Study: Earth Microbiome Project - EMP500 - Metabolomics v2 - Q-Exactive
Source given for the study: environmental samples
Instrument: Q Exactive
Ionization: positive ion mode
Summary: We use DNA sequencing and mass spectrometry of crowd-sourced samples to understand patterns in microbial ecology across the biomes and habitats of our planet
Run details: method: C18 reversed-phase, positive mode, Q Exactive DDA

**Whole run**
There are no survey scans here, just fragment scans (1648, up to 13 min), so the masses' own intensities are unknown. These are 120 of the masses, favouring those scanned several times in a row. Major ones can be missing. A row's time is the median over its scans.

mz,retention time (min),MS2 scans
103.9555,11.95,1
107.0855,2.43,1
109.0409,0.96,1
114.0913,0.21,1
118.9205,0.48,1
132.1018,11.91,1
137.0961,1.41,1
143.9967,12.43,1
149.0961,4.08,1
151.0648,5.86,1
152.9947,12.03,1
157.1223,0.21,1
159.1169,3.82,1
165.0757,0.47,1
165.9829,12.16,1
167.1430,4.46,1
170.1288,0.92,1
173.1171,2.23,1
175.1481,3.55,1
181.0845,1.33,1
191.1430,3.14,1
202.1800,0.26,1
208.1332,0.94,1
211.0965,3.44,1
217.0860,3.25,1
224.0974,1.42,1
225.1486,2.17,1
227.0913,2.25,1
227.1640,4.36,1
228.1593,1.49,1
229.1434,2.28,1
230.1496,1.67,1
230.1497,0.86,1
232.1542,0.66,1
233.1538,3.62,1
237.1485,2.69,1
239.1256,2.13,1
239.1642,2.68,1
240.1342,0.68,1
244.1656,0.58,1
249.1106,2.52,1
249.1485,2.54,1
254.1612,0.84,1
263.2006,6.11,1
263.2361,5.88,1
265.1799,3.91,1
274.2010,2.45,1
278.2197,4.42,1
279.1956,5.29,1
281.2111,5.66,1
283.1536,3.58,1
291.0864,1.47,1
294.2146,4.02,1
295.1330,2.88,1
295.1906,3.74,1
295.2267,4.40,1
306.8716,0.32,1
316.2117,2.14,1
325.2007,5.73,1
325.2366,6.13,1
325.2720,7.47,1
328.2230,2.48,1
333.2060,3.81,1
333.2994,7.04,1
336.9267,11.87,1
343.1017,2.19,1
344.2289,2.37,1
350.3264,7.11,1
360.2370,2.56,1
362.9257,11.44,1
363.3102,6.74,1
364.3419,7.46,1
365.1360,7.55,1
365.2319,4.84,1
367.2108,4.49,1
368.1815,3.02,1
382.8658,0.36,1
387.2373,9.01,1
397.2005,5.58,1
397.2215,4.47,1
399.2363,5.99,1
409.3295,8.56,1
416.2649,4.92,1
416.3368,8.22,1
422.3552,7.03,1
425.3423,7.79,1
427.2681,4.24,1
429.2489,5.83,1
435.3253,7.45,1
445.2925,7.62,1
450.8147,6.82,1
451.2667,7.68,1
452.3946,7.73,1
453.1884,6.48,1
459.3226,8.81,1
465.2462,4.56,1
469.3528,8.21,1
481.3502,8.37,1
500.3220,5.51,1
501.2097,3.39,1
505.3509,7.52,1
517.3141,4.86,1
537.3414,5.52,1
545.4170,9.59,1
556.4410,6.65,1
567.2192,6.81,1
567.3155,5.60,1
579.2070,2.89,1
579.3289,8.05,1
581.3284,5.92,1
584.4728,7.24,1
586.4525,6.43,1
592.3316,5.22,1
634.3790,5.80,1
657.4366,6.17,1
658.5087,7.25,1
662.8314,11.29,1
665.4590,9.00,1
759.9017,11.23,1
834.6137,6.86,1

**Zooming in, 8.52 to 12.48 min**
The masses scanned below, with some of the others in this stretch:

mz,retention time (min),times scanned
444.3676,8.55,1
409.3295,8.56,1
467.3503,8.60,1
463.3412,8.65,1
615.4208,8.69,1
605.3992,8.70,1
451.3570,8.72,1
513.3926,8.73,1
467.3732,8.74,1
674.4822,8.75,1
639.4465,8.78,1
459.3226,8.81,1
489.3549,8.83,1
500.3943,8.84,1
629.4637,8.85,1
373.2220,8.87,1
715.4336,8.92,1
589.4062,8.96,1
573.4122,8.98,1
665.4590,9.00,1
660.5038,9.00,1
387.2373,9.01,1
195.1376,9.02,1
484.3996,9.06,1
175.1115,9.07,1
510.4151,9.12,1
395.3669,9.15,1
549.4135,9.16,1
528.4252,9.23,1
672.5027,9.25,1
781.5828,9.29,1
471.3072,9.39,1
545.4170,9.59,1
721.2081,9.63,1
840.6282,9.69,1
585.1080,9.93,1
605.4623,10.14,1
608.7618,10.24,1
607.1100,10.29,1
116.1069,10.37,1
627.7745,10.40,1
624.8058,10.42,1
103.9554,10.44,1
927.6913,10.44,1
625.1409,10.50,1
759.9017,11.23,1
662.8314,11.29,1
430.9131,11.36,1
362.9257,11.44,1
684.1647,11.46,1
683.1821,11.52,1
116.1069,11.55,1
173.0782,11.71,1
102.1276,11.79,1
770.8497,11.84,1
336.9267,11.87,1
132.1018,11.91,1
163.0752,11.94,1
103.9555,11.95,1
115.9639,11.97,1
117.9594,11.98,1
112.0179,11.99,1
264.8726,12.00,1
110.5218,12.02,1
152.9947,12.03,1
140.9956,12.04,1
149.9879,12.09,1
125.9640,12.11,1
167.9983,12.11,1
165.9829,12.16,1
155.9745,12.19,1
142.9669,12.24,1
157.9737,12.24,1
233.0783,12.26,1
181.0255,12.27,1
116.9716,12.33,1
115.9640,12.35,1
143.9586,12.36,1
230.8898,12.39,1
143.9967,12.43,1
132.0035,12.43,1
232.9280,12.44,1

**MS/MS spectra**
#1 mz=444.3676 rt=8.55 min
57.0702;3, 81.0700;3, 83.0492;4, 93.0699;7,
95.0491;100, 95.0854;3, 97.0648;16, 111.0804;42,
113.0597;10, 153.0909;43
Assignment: Tentative composition C25H50NO5+. This ion alone may not settle the call. Confidence 0.70.
Annotated peaks:
  83.0492 = C5H7O+
  93.0699 = C7H9+
  95.0491 = C6H7O+
  97.0648 = C6H9O+
  111.0804 = C7H11O+
  113.0597 = C6H9O2+
  153.0909 = C9H13O2+

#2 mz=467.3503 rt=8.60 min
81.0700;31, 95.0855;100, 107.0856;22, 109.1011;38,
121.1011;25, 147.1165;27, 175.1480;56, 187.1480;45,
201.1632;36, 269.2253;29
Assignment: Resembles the [M+H]+ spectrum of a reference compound (CC(=CCCC(C)C1CCC2(C)C3=CCC4C(C)(C)C(=O)CCC4(C)C3CCC12C)C(=O)O, m/z 455.3520); the precursor differs by +C. (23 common, 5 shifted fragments) Formula C31H46O3, [M+H]+. The link is tentative.
Annotated peaks:
  81.0700 = C6H9+
  95.0855 = C7H11+
  107.0856 = C8H11+
  109.1011 = C8H13+
  147.1165 = C11H15+
  175.1480 = C13H19+
  187.1480 = C14H19+
  201.1632 = C15H21+

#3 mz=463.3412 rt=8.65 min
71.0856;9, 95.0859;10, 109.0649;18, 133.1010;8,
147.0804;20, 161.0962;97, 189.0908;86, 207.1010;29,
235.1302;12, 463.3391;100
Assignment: Tentative composition C28H47O5+. This ion alone may not settle the call. Confidence 0.72.
Annotated peaks:
  71.0856 = C5H11+
  95.0859 = C7H11+
  109.0649 = C7H9O+
  133.1010 = C10H13+
  147.0804 = C10H11O+
  161.0962 = C11H13O+
  189.0908 = C12H13O2+
  207.1010 = C12H15O3+
  463.3391 = C28H47O5+ (precursor)

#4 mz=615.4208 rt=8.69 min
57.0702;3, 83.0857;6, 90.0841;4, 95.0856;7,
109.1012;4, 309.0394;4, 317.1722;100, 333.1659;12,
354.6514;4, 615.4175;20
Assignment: By mass alone: 95.0856 C7H11+, 83.0857 C6H11+. No formula scored well. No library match.

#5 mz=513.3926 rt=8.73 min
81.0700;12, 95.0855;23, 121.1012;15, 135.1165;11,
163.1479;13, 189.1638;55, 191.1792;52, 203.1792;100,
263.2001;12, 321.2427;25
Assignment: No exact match. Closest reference: Ursolic acid 3-acetate, CC(=O)OC1CCC2(C)C(CCC3(C)C2CC=C2C4C(C)C(C)CCC4(C(=O)O)CCC23C)C1(C)C ([M+H]+ 499.3782), shifted by +14.0157 (+CH2). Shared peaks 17, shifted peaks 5. That gives C33H52O4 ([M+H]+). Treat the relationship as a lead only.
Annotated peaks:
  81.0700 = C6H9+
  95.0855 = C7H11+
  135.1165 = C10H15+
  163.1479 = C12H19+
  189.1638 = C14H21+
  191.1792 = C14H23+
  203.1792 = C15H23+
  263.2001 = C17H27O2+

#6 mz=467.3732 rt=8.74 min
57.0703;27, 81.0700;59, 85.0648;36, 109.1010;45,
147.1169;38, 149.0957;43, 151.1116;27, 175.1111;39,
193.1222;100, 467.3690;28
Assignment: Likely formula C28H50O5 ([M+H]+, ion C28H51O5+). This ion alone may not settle the call. Confidence 0.76.
Annotated peaks:
  57.0703 = C4H9+
  81.0700 = C6H9+
  85.0648 = C5H9O+
  109.1010 = C8H13+
  147.1169 = C11H15+
  149.0957 = C10H13O+
  151.1116 = C10H15O+
  175.1111 = C12H15O+
  193.1222 = C12H17O2+
  467.3690 = C28H51O5+ (precursor)

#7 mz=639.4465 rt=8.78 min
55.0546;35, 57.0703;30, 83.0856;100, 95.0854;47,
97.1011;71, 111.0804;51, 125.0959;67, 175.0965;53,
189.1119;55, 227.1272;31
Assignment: Tentative composition C36H63O9+.
Annotated peaks:
  55.0546 = C4H7+
  57.0703 = C4H9+
  83.0856 = C6H11+
  95.0854 = C7H11+
  97.1011 = C7H13+
  111.0804 = C7H11O+
  125.0959 = C8H13O+
  175.0965 = C8H15O4+
  189.1119 = C9H17O4+
  227.1272 = C12H19O4+

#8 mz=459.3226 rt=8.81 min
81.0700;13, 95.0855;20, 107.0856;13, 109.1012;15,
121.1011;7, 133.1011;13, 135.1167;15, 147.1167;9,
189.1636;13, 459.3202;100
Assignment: By mass alone: 147.1167 C11H15+, 135.1167 C10H15+, 133.1011 C10H13+, 109.1012 C8H13+, 107.0856 C8H11+, 95.0855 C7H11+, 81.0700 C6H9+. Formula candidates: C27H43N2O4+, score 0.12. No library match.

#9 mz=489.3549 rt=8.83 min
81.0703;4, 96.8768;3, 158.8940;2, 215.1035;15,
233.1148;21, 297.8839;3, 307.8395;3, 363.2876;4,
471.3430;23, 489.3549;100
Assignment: Likely formula C28H50O5 ([M+Na]+, ion C28H50NaO5+). Confidence 0.96.
Annotated peaks:
  81.0703 = C6H9+
  215.1035 = C12H16NaO2+
  233.1148 = C12H18NaO3+
  363.2876 = C21H40NaO3+
  471.3430 = C28H48NaO4+ (H2O lost)
  489.3549 = C28H50NaO5+ (precursor)

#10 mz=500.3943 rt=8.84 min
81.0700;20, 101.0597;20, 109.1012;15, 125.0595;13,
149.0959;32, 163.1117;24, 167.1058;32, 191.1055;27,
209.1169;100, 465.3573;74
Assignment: Likely formula C28H50O6 ([M+NH4]+, ion C28H54NO6+). Confidence 0.97.
Annotated peaks:
  81.0700 = C6H9+
  101.0597 = C5H9O2+
  109.1012 = C8H13+
  125.0595 = C7H9O2+
  149.0959 = C10H13O+
  163.1117 = C11H15O+
  167.1058 = C10H15O2+
  209.1169 = C12H17O3+
  465.3573 = C28H49O5+ (H2O + NH3 lost)

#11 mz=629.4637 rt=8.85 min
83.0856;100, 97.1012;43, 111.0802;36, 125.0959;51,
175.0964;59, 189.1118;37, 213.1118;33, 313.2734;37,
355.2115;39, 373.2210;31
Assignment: Tentative composition C35H65O9+.
Annotated peaks:
  83.0856 = C6H11+
  97.1012 = C7H13+
  111.0802 = C7H11O+
  125.0959 = C8H13O+
  175.0964 = C8H15O4+
  189.1118 = C9H17O4+
  213.1118 = C11H17O4+
  313.2734 = C19H37O3+
  355.2115 = C19H31O6+
  373.2210 = C19H33O7+

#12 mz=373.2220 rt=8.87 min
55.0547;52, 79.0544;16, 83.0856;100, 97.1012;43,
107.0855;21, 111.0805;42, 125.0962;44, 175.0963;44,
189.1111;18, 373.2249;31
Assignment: Tentative composition C19H33O7+. Confidence 0.88.
Annotated peaks:
  55.0547 = C4H7+
  79.0544 = C6H7+
  83.0856 = C6H11+
  97.1012 = C7H13+
  107.0855 = C8H11+
  111.0805 = C7H11O+
  125.0962 = C8H13O+
  175.0963 = C8H15O4+
  189.1111 = C9H17O4+
  373.2249 = C19H33O7+ (precursor)

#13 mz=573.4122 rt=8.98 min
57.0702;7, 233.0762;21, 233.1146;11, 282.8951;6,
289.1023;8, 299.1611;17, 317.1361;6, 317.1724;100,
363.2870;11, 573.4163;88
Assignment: By mass alone: 57.0702 C4H9+. No formula scored well. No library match.

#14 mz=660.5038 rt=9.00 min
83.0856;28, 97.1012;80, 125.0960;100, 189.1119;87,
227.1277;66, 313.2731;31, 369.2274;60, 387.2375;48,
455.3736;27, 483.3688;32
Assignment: Tentative composition C36H70NO9+.
Annotated peaks:
  83.0856 = C6H11+
  97.1012 = C7H13+
  125.0960 = C8H13O+
  189.1119 = C9H17O4+
  227.1277 = C12H19O4+
  313.2731 = C19H37O3+
  387.2375 = C20H35O7+
  455.3736 = C27H51O5+
  483.3688 = C28H51O6+

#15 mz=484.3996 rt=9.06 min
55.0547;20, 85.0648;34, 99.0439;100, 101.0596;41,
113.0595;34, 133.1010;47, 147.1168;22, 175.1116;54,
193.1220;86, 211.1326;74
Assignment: The ion is C28H54NO5+. Confidence 0.96.
Annotated peaks:
  55.0547 = C4H7+
  85.0648 = C5H9O+
  99.0439 = C5H7O2+
  101.0596 = C5H9O2+
  113.0595 = C6H9O2+
  133.1010 = C10H13+
  147.1168 = C11H15+
  175.1116 = C12H15O+
  193.1220 = C12H17O2+
  211.1326 = C12H19O3+

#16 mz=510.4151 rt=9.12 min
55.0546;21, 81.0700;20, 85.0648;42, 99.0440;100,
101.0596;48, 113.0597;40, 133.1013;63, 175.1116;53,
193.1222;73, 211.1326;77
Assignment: The ion is C30H56NO5+. Confidence 0.98.
Annotated peaks:
  55.0546 = C4H7+
  81.0700 = C6H9+
  85.0648 = C5H9O+
  99.0440 = C5H7O2+
  101.0596 = C5H9O2+
  113.0597 = C6H9O2+
  133.1013 = C10H13+
  175.1116 = C12H15O+
  193.1222 = C12H17O2+
  211.1326 = C12H19O3+

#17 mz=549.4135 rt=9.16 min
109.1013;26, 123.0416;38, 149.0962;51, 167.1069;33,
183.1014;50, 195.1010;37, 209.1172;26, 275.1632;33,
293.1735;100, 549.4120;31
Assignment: Tentative composition C33H57O6+. This ion alone may not settle the call. Confidence 0.53.
Annotated peaks:
  109.1013 = C8H13+
  149.0962 = C10H13O+
  167.1069 = C10H15O2+
  183.1014 = C10H15O3+
  195.1010 = C11H15O3+
  209.1172 = C12H17O3+
  275.1632 = C17H23O3+
  549.4120 = C33H57O6+ (precursor)

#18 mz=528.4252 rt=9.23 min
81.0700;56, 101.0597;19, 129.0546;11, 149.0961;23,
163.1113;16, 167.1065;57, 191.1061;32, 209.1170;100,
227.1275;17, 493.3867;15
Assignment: Likely formula C30H54O6 ([M+NH4]+, ion C30H58NO6+). Confidence 0.96.
Annotated peaks:
  81.0700 = C6H9+
  101.0597 = C5H9O2+
  129.0546 = C6H9O3+
  149.0961 = C10H13O+
  163.1113 = C11H15O+
  167.1065 = C10H15O2+
  191.1061 = C12H15O2+
  209.1170 = C12H17O3+
  227.1275 = C12H19O4+

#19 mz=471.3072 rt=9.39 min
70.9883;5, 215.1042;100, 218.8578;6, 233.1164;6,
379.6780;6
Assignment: Formula candidates: C22H48O8P+, score 0.11. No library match.

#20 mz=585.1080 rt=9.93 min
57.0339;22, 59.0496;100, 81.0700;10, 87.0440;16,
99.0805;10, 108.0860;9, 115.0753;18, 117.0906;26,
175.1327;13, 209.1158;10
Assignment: Ion C24H25O17+; neutral C24H24O17, RDBE 13; structure open.
Annotated peaks:
  57.0339 = C3H5O+
  59.0496 = C3H7O+
  81.0700 = C6H9+
  87.0440 = C4H7O2+
  99.0805 = C6H11O+
  115.0753 = C6H11O2+
  117.0906 = C6H13O2+

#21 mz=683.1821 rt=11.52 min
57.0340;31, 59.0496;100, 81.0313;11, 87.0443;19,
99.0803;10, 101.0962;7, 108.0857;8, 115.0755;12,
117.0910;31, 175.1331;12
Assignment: Formula C30H34O18 ([M+H]+), rings plus double bonds: 14. No structure assigned.
Annotated peaks:
  57.0340 = C3H5O+
  59.0496 = C3H7O+
  87.0443 = C4H7O2+
  99.0803 = C6H11O+
  101.0962 = C6H13O+
  115.0755 = C6H11O2+
  117.0910 = C6H13O2+
  175.1331 = C9H19O3+

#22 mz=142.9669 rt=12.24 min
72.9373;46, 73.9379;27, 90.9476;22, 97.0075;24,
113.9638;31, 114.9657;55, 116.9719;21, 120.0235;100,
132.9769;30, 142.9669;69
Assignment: Likely inorganic or metal-containing ion. Confidence 0.80.

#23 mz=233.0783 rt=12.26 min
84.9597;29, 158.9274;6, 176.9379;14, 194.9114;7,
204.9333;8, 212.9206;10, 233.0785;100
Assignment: Likely inorganic or metal-containing ion. Confidence 0.80.

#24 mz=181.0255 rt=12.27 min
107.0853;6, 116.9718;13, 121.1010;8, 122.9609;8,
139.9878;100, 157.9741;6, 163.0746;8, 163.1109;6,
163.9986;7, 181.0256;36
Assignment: Likely inorganic or metal-containing ion. This scan alone may not settle the call. Confidence 0.78.

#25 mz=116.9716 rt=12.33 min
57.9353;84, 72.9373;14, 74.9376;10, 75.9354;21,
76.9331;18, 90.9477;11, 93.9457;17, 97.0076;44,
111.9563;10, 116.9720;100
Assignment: Likely inorganic or metal-containing ion. Confidence 0.80.

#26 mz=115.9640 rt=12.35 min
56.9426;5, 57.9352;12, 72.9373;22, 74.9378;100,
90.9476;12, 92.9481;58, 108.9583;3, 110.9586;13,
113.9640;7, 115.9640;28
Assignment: Likely inorganic or metal-containing ion. Confidence 0.80.

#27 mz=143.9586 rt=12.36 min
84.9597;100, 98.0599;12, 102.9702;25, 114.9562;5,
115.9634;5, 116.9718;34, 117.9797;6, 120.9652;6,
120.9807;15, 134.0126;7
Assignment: Likely inorganic or metal-containing ion. Confidence 0.80.

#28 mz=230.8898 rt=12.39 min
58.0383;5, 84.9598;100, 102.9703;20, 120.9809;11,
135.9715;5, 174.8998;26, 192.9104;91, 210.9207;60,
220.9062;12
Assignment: Likely inorganic or metal-containing ion. Confidence 0.80.

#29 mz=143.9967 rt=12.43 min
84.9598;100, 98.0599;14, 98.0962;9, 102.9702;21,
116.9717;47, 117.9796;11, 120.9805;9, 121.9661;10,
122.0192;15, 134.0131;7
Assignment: Likely inorganic or metal-containing ion. Confidence 0.80.

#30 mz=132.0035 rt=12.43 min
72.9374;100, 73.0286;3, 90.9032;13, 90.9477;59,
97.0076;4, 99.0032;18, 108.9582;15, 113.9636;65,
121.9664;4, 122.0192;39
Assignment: Likely inorganic or metal-containing ion. This scan alone may not settle the call. Confidence 0.78.

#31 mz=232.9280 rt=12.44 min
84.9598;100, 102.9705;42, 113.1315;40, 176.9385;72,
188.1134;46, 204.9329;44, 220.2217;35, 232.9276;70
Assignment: Likely inorganic or metal-containing ion. Confidence 0.65.

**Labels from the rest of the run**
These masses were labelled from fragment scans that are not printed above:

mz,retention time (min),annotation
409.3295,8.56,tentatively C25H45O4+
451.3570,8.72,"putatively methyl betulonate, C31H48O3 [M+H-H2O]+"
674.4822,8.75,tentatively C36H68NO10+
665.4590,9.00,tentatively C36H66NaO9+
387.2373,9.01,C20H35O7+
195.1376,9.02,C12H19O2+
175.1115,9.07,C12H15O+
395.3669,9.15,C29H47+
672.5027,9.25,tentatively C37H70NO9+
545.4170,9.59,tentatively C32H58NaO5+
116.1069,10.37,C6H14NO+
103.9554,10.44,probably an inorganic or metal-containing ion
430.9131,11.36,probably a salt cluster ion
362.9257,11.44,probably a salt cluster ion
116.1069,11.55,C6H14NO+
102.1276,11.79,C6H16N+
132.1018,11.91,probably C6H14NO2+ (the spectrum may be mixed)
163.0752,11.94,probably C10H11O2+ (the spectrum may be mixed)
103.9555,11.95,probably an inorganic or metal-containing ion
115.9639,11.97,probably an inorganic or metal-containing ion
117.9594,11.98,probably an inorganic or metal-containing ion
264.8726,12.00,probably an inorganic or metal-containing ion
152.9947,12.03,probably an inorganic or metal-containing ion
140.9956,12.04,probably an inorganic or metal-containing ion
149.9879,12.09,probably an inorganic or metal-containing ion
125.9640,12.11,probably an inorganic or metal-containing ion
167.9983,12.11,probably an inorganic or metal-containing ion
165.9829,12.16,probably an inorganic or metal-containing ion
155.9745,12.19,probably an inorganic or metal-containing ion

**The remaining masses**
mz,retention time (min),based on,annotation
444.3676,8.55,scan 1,tentatively C25H50NO5+
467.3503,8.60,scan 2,probably C31H46O3 [M+H]+
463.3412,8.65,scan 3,tentatively C28H47O5+
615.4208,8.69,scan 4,unknown
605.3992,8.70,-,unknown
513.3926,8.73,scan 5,probably C33H52O4 [M+H]+
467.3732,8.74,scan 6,probably C28H50O5 [M+H]+
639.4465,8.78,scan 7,tentatively C36H63O9+
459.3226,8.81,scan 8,unknown
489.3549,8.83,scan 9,probably C28H50O5 [M+Na]+
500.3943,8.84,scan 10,probably C28H50O6 [M+NH4]+
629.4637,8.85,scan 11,tentatively C35H65O9+
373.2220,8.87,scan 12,tentatively C19H33O7+
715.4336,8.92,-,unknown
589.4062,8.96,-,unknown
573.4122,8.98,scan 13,unknown
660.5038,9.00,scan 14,tentatively C36H70NO9+
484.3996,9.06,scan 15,C28H54NO5+
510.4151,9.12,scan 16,C30H56NO5+
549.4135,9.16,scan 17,tentatively C33H57O6+
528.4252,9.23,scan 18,probably C30H54O6 [M+NH4]+
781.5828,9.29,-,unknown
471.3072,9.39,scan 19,unknown
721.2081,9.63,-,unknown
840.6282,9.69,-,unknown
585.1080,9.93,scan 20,C24H25O17+
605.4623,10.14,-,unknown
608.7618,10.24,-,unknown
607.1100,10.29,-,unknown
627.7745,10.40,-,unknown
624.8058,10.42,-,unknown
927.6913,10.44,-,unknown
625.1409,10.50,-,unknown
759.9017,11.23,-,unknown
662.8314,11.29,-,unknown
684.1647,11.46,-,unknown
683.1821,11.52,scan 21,probably C30H34O18 [M+H]+
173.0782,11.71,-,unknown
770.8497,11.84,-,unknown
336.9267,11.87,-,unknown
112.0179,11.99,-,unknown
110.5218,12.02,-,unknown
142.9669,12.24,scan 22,probably an inorganic or metal-containing ion
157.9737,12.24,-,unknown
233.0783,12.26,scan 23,probably an inorganic or metal-containing ion
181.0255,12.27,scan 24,probably an inorganic or metal-containing ion
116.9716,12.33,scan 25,probably an inorganic or metal-containing ion
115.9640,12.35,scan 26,probably an inorganic or metal-containing ion
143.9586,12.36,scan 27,probably an inorganic or metal-containing ion
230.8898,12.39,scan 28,probably an inorganic or metal-containing ion
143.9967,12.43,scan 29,probably an inorganic or metal-containing ion
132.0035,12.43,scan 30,probably an inorganic or metal-containing ion
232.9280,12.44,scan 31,probably an inorganic or metal-containing ion